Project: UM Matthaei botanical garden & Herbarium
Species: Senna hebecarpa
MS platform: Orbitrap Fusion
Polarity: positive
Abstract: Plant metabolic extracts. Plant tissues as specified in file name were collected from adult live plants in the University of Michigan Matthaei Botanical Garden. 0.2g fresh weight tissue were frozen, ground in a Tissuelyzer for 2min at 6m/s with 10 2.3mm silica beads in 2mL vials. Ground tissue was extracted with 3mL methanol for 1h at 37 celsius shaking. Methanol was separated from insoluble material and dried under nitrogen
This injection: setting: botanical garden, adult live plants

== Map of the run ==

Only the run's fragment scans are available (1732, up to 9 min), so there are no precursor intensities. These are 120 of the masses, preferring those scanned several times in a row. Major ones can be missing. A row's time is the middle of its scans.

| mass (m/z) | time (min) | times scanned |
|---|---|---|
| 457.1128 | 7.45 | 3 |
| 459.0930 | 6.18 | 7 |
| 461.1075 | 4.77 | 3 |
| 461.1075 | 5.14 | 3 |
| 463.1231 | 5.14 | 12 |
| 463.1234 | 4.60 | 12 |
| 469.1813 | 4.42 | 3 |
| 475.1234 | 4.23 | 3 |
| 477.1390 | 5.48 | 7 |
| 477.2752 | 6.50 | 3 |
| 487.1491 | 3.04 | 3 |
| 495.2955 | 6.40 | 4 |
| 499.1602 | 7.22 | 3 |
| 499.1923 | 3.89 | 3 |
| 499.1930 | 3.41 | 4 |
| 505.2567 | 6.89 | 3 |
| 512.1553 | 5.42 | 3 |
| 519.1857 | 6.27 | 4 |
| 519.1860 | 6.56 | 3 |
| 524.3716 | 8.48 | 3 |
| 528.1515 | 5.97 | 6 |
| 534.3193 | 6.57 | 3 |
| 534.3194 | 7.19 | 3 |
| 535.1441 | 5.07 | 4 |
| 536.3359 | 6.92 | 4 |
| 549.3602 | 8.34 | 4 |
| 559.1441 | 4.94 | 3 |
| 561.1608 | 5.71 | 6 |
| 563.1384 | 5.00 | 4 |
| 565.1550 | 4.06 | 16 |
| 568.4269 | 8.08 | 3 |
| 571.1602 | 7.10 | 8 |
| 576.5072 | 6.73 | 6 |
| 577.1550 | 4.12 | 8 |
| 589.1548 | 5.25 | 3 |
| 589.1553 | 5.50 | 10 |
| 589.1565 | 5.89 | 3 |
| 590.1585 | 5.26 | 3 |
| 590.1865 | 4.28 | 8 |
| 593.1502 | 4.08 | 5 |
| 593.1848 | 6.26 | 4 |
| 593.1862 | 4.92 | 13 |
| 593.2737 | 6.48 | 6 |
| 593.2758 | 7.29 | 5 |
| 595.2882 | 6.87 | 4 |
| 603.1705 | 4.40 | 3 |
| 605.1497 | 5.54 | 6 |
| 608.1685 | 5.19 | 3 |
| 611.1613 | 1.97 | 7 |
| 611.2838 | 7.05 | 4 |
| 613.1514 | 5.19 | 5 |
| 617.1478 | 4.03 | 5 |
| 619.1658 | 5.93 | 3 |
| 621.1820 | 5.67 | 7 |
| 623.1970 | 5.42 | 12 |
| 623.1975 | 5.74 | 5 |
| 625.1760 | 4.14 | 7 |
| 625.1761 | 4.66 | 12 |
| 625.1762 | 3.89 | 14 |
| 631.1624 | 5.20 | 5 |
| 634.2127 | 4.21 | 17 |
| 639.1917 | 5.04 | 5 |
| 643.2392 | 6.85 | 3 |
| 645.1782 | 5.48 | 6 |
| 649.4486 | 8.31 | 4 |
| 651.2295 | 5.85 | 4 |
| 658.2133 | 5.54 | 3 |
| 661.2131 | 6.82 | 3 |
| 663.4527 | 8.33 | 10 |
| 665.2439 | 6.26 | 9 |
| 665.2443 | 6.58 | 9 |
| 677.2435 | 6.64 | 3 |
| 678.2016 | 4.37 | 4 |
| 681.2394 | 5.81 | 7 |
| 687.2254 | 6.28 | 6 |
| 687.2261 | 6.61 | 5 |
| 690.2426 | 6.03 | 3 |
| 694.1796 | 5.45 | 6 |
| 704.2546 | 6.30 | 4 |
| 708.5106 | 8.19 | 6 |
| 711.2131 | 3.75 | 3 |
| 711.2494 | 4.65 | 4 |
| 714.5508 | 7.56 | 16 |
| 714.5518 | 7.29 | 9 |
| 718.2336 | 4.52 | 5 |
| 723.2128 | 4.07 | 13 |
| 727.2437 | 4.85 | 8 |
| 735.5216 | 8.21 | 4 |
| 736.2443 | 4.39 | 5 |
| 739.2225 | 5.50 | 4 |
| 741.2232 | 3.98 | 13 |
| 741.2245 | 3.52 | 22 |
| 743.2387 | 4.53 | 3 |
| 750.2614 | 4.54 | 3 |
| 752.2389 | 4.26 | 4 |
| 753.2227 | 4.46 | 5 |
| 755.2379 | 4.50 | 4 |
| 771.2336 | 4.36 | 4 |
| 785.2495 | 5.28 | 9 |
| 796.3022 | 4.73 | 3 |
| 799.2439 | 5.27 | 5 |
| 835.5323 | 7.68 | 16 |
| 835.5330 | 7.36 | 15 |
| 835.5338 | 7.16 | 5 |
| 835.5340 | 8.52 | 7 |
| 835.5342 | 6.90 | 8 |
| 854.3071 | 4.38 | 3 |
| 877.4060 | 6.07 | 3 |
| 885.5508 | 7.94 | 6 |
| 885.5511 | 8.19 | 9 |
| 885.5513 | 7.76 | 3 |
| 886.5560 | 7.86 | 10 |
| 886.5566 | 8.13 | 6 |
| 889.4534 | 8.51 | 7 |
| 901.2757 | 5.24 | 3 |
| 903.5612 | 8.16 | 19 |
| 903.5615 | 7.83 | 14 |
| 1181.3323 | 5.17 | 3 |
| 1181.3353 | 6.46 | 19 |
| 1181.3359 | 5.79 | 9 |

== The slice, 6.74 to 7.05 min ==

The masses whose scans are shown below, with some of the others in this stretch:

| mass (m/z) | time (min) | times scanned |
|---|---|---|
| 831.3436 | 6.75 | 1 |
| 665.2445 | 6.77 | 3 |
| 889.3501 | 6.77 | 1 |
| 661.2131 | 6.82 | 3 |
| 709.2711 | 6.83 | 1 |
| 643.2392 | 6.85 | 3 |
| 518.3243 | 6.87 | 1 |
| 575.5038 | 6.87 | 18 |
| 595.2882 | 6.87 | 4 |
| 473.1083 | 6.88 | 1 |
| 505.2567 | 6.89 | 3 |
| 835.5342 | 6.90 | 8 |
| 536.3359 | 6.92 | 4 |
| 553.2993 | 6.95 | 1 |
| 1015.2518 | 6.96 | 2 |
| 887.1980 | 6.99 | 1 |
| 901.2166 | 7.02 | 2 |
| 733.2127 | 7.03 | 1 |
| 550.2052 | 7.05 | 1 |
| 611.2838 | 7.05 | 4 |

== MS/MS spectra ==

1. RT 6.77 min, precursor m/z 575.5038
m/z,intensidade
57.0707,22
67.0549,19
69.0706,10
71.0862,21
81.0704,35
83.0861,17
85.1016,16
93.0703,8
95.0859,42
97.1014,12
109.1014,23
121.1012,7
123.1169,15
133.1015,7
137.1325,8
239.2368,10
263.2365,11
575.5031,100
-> Fragment formulas: 109.1014 C8H13+, 95.0859 C7H11+, 81.0704 C6H9+. The ion is C37H67O4+. (p = 1.00)

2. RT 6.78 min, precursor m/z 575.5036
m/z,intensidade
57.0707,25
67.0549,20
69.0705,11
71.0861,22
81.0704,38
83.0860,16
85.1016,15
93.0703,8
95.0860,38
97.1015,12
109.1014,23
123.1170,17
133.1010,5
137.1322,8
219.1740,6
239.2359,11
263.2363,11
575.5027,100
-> Assigned ions: 109.1014 C8H13+, 95.0860 C7H11+, 81.0704 C6H9+, 57.0707 C4H9+. The ion is C37H67O4+. (p = 1.00) Likely class: Glycerolipids.

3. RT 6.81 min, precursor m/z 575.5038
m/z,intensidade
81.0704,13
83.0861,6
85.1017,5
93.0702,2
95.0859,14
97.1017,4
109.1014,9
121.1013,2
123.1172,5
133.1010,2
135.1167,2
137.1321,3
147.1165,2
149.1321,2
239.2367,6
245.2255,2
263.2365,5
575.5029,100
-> Fragment formulas: 109.1014 C8H13+, 95.0859 C7H11+, 81.0704 C6H9+. The ion is C37H67O4+. (p = 1.00) Likely class: Glycerolipids.

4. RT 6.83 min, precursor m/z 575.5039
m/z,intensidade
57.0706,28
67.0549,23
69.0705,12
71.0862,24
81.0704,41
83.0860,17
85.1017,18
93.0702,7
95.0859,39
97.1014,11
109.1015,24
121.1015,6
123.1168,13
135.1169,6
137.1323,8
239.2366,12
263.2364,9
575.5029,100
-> The ion is C37H67O4+. (p = 1.00) Likely class: Glycerolipids.

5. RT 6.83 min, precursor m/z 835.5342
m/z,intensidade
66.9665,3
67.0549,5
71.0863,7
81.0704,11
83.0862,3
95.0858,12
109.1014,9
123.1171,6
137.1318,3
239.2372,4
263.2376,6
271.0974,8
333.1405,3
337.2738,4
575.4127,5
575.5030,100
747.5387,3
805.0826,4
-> Likely formula C43H79O13P ([M+H]+, ion C43H80O13P+). (p = 0.97) Likely class: Glycerophospholipids.

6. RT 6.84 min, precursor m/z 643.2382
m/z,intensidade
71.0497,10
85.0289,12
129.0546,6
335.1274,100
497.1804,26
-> Mass differences fit C6H10O4 to 497.1804. Likely formula C33H38O13 ([M+H]+, ion C33H39O13+). (p = 0.85)

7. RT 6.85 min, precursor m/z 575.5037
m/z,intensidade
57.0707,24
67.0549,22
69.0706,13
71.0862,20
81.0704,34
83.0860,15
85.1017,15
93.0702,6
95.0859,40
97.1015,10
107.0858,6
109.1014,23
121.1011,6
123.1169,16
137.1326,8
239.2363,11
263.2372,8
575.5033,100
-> Fragment formulas: 95.0859 C7H11+, 81.0704 C6H9+. The ion is C37H67O4+. (p = 1.00) Likely class: Glycerolipids.

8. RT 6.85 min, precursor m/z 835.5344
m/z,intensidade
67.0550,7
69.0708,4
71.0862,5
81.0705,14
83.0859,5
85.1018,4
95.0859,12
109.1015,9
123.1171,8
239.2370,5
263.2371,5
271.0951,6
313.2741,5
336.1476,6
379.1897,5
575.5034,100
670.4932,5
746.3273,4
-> Fragments: 575.5034 C37H67O4+, 123.1171 C9H15+, 109.1015 C8H13+, 95.0859 C7H11+, 81.0705 C6H9+, 67.0550 C5H7+. Likely formula C43H79O13P ([M+H]+, ion C43H80O13P+). (p = 0.94) Likely class: Glycerophospholipids.

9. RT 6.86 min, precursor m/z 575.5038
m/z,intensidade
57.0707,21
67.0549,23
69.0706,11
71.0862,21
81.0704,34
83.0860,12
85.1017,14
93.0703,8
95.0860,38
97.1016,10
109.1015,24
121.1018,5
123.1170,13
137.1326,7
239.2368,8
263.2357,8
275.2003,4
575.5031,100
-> Peaks explained: 109.1015 C8H13+, 95.0860 C7H11+, 81.0704 C6H9+, 71.0862 C5H11+, 67.0549 C5H7+, 57.0707 C4H9+. The ion is C37H67O4+. (p = 1.00)

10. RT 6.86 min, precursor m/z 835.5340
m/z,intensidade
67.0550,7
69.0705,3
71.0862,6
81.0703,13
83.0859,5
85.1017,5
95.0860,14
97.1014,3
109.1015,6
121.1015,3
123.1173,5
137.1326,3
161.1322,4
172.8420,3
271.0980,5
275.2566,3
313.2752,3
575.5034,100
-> Likely formula C43H79O13P ([M+H]+, ion C43H80O13P+). (p = 0.96) Likely class: Glycerophospholipids.

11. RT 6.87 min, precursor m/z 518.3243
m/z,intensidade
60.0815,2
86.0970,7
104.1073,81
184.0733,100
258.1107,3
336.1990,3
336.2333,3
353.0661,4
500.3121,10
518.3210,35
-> Fragment formulas: 184.0733 C5H15NO4P+, 104.1073 C5H14NO+. lysophosphatidylcholine; LPC 18:3; C26H48NO7P; [M+H]+.

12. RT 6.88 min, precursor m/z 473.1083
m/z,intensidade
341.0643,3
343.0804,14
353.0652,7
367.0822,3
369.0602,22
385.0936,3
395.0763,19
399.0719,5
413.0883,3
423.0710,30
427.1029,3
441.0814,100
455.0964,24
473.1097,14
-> The ion is C23H21O11+. (p = 0.98)

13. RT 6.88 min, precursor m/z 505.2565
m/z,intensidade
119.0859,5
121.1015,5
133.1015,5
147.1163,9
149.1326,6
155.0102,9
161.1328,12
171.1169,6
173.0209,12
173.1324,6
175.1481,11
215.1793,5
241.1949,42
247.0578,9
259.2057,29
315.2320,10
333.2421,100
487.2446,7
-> Likely the lipid LPG 18:4 (C24H41O9P, [M+H]+). (p = 0.83)

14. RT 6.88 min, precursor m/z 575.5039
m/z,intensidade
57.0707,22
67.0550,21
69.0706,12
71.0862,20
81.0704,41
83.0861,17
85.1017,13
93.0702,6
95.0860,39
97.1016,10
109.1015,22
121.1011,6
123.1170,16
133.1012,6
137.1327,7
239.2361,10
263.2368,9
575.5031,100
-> The ion is C37H67O4+. (p = 1.00) Likely class: Glycerolipids.

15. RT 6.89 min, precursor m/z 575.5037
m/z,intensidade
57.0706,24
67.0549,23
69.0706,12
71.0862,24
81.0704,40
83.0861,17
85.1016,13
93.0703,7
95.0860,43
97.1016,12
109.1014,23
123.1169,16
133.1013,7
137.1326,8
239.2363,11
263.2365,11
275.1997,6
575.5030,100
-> Assigned product ions: 95.0860 C7H11+, 81.0704 C6H9+. The ion is C37H67O4+. (p = 1.00) Likely class: Glycerolipids.

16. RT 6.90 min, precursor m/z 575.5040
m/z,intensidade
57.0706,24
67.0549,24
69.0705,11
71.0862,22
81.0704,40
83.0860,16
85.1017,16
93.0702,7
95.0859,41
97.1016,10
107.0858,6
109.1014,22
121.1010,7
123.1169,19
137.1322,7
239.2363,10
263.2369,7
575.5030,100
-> The ion is C37H67O4+. (p = 1.00) Likely class: Glycerolipids.

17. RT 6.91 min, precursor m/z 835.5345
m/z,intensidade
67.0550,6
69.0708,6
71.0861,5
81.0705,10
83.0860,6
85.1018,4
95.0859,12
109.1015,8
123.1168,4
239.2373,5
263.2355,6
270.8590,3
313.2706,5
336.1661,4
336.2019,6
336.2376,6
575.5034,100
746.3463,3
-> Assigned ions: 575.5034 C37H67O4+, 95.0859 C7H11+, 81.0705 C6H9+. Likely formula C43H79O13P ([M+H]+, ion C43H80O13P+). (p = 0.95)

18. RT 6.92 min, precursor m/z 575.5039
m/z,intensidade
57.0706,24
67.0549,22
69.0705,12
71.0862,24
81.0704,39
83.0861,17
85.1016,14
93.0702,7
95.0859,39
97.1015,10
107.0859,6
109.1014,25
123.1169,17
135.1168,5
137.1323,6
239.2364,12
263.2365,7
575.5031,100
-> The ion is C37H67O4+. (p = 1.00)

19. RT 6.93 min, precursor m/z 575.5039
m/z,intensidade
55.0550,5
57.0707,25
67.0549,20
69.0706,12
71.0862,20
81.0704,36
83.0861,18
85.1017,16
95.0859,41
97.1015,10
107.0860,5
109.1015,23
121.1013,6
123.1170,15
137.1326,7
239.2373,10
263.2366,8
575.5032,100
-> Assigned ions: 109.1015 C8H13+, 95.0859 C7H11+, 81.0704 C6H9+, 57.0707 C4H9+. The ion is C37H67O4+. (p = 1.00) Likely class: Glycerolipids.

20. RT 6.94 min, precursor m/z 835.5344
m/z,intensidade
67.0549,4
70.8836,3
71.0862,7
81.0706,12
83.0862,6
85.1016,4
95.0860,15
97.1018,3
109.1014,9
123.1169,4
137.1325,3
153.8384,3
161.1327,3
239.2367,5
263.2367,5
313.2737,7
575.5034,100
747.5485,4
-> Assigned ions: 575.5034 C37H67O4+, 95.0860 C7H11+, 81.0706 C6H9+. Likely formula C43H79O13P ([M+H]+, ion C43H80O13P+). (p = 0.96) Likely class: Glycerophospholipids.

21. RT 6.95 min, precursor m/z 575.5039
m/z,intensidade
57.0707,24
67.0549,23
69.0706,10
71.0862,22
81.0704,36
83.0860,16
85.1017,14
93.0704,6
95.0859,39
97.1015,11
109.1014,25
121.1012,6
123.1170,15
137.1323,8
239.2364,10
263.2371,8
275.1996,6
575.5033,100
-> The ion is C37H67O4+. (p = 1.00) Likely class: Glycerolipids.

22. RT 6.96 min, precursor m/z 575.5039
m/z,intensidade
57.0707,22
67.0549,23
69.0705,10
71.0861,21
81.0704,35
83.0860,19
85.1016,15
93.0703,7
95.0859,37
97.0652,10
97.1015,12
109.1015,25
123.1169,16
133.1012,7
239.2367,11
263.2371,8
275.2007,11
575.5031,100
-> Peaks explained: 109.1015 C8H13+, 95.0859 C7H11+, 81.0704 C6H9+, 71.0861 C5H11+, 67.0549 C5H7+, 57.0707 C4H9+. The ion is C37H67O4+. (p = 1.00)

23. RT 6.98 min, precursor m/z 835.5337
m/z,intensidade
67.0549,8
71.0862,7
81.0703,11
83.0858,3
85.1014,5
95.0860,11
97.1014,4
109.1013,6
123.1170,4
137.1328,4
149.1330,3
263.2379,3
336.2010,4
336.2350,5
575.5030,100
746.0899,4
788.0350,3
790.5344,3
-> Assigned product ions: 575.5030 C37H67O4+, 95.0860 C7H11+, 81.0703 C6H9+, 67.0549 C5H7+. Likely formula C43H79O13P ([M+H]+, ion C43H80O13P+). (p = 0.95) Likely class: Glycerophospholipids.

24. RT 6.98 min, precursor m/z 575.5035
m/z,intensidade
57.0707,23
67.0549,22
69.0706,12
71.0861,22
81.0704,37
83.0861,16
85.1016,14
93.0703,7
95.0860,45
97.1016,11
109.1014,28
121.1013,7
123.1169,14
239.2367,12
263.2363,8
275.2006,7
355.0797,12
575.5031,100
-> The ion is C37H67O4+. (p = 1.00) Likely class: Glycerolipids.

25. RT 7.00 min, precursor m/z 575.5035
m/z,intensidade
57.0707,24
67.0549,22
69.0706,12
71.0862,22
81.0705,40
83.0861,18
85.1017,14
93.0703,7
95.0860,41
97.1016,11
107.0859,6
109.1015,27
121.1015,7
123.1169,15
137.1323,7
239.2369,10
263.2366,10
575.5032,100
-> The ion is C37H67O4+. (p = 1.00) Likely class: Glycerolipids.

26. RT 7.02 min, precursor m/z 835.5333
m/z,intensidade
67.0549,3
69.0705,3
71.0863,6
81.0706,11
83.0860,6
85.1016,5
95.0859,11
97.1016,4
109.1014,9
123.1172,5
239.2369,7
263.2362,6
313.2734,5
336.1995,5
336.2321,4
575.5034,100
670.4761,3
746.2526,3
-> Peaks explained: 575.5034 C37H67O4+, 95.0859 C7H11+. Likely formula C43H79O13P ([M+H]+, ion C43H80O13P+). (p = 0.95) Likely class: Glycerophospholipids.

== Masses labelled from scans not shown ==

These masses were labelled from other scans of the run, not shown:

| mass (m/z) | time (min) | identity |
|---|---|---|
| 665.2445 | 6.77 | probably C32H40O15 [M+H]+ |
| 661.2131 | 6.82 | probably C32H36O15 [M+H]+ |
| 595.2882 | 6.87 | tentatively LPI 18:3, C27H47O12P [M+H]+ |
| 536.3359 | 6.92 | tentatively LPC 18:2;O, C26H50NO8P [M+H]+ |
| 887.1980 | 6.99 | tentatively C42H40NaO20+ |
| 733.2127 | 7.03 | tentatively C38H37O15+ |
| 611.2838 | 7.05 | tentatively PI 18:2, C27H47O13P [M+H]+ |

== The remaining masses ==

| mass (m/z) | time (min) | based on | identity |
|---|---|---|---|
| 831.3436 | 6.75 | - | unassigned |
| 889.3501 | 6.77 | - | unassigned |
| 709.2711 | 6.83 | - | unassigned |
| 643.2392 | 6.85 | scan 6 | probably C33H38O13 [M+H]+ |
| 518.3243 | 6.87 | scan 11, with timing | LPC 18:3, C26H48NO7P [M+H]+, though it may just be [M+H-H2O]+ of the molecule that gives 536.3359 (tentatively LPC 18:2;O) |
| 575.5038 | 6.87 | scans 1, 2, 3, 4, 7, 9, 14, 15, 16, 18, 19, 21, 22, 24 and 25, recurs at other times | C37H67O4+ (perhaps background, or a peak's tail) |
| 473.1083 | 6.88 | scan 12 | C23H21O11+ |
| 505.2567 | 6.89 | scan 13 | likely LPG 18:4, C24H41O9P [M+H]+ |
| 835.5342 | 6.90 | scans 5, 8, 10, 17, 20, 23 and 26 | probably C43H79O13P [M+H]+ |
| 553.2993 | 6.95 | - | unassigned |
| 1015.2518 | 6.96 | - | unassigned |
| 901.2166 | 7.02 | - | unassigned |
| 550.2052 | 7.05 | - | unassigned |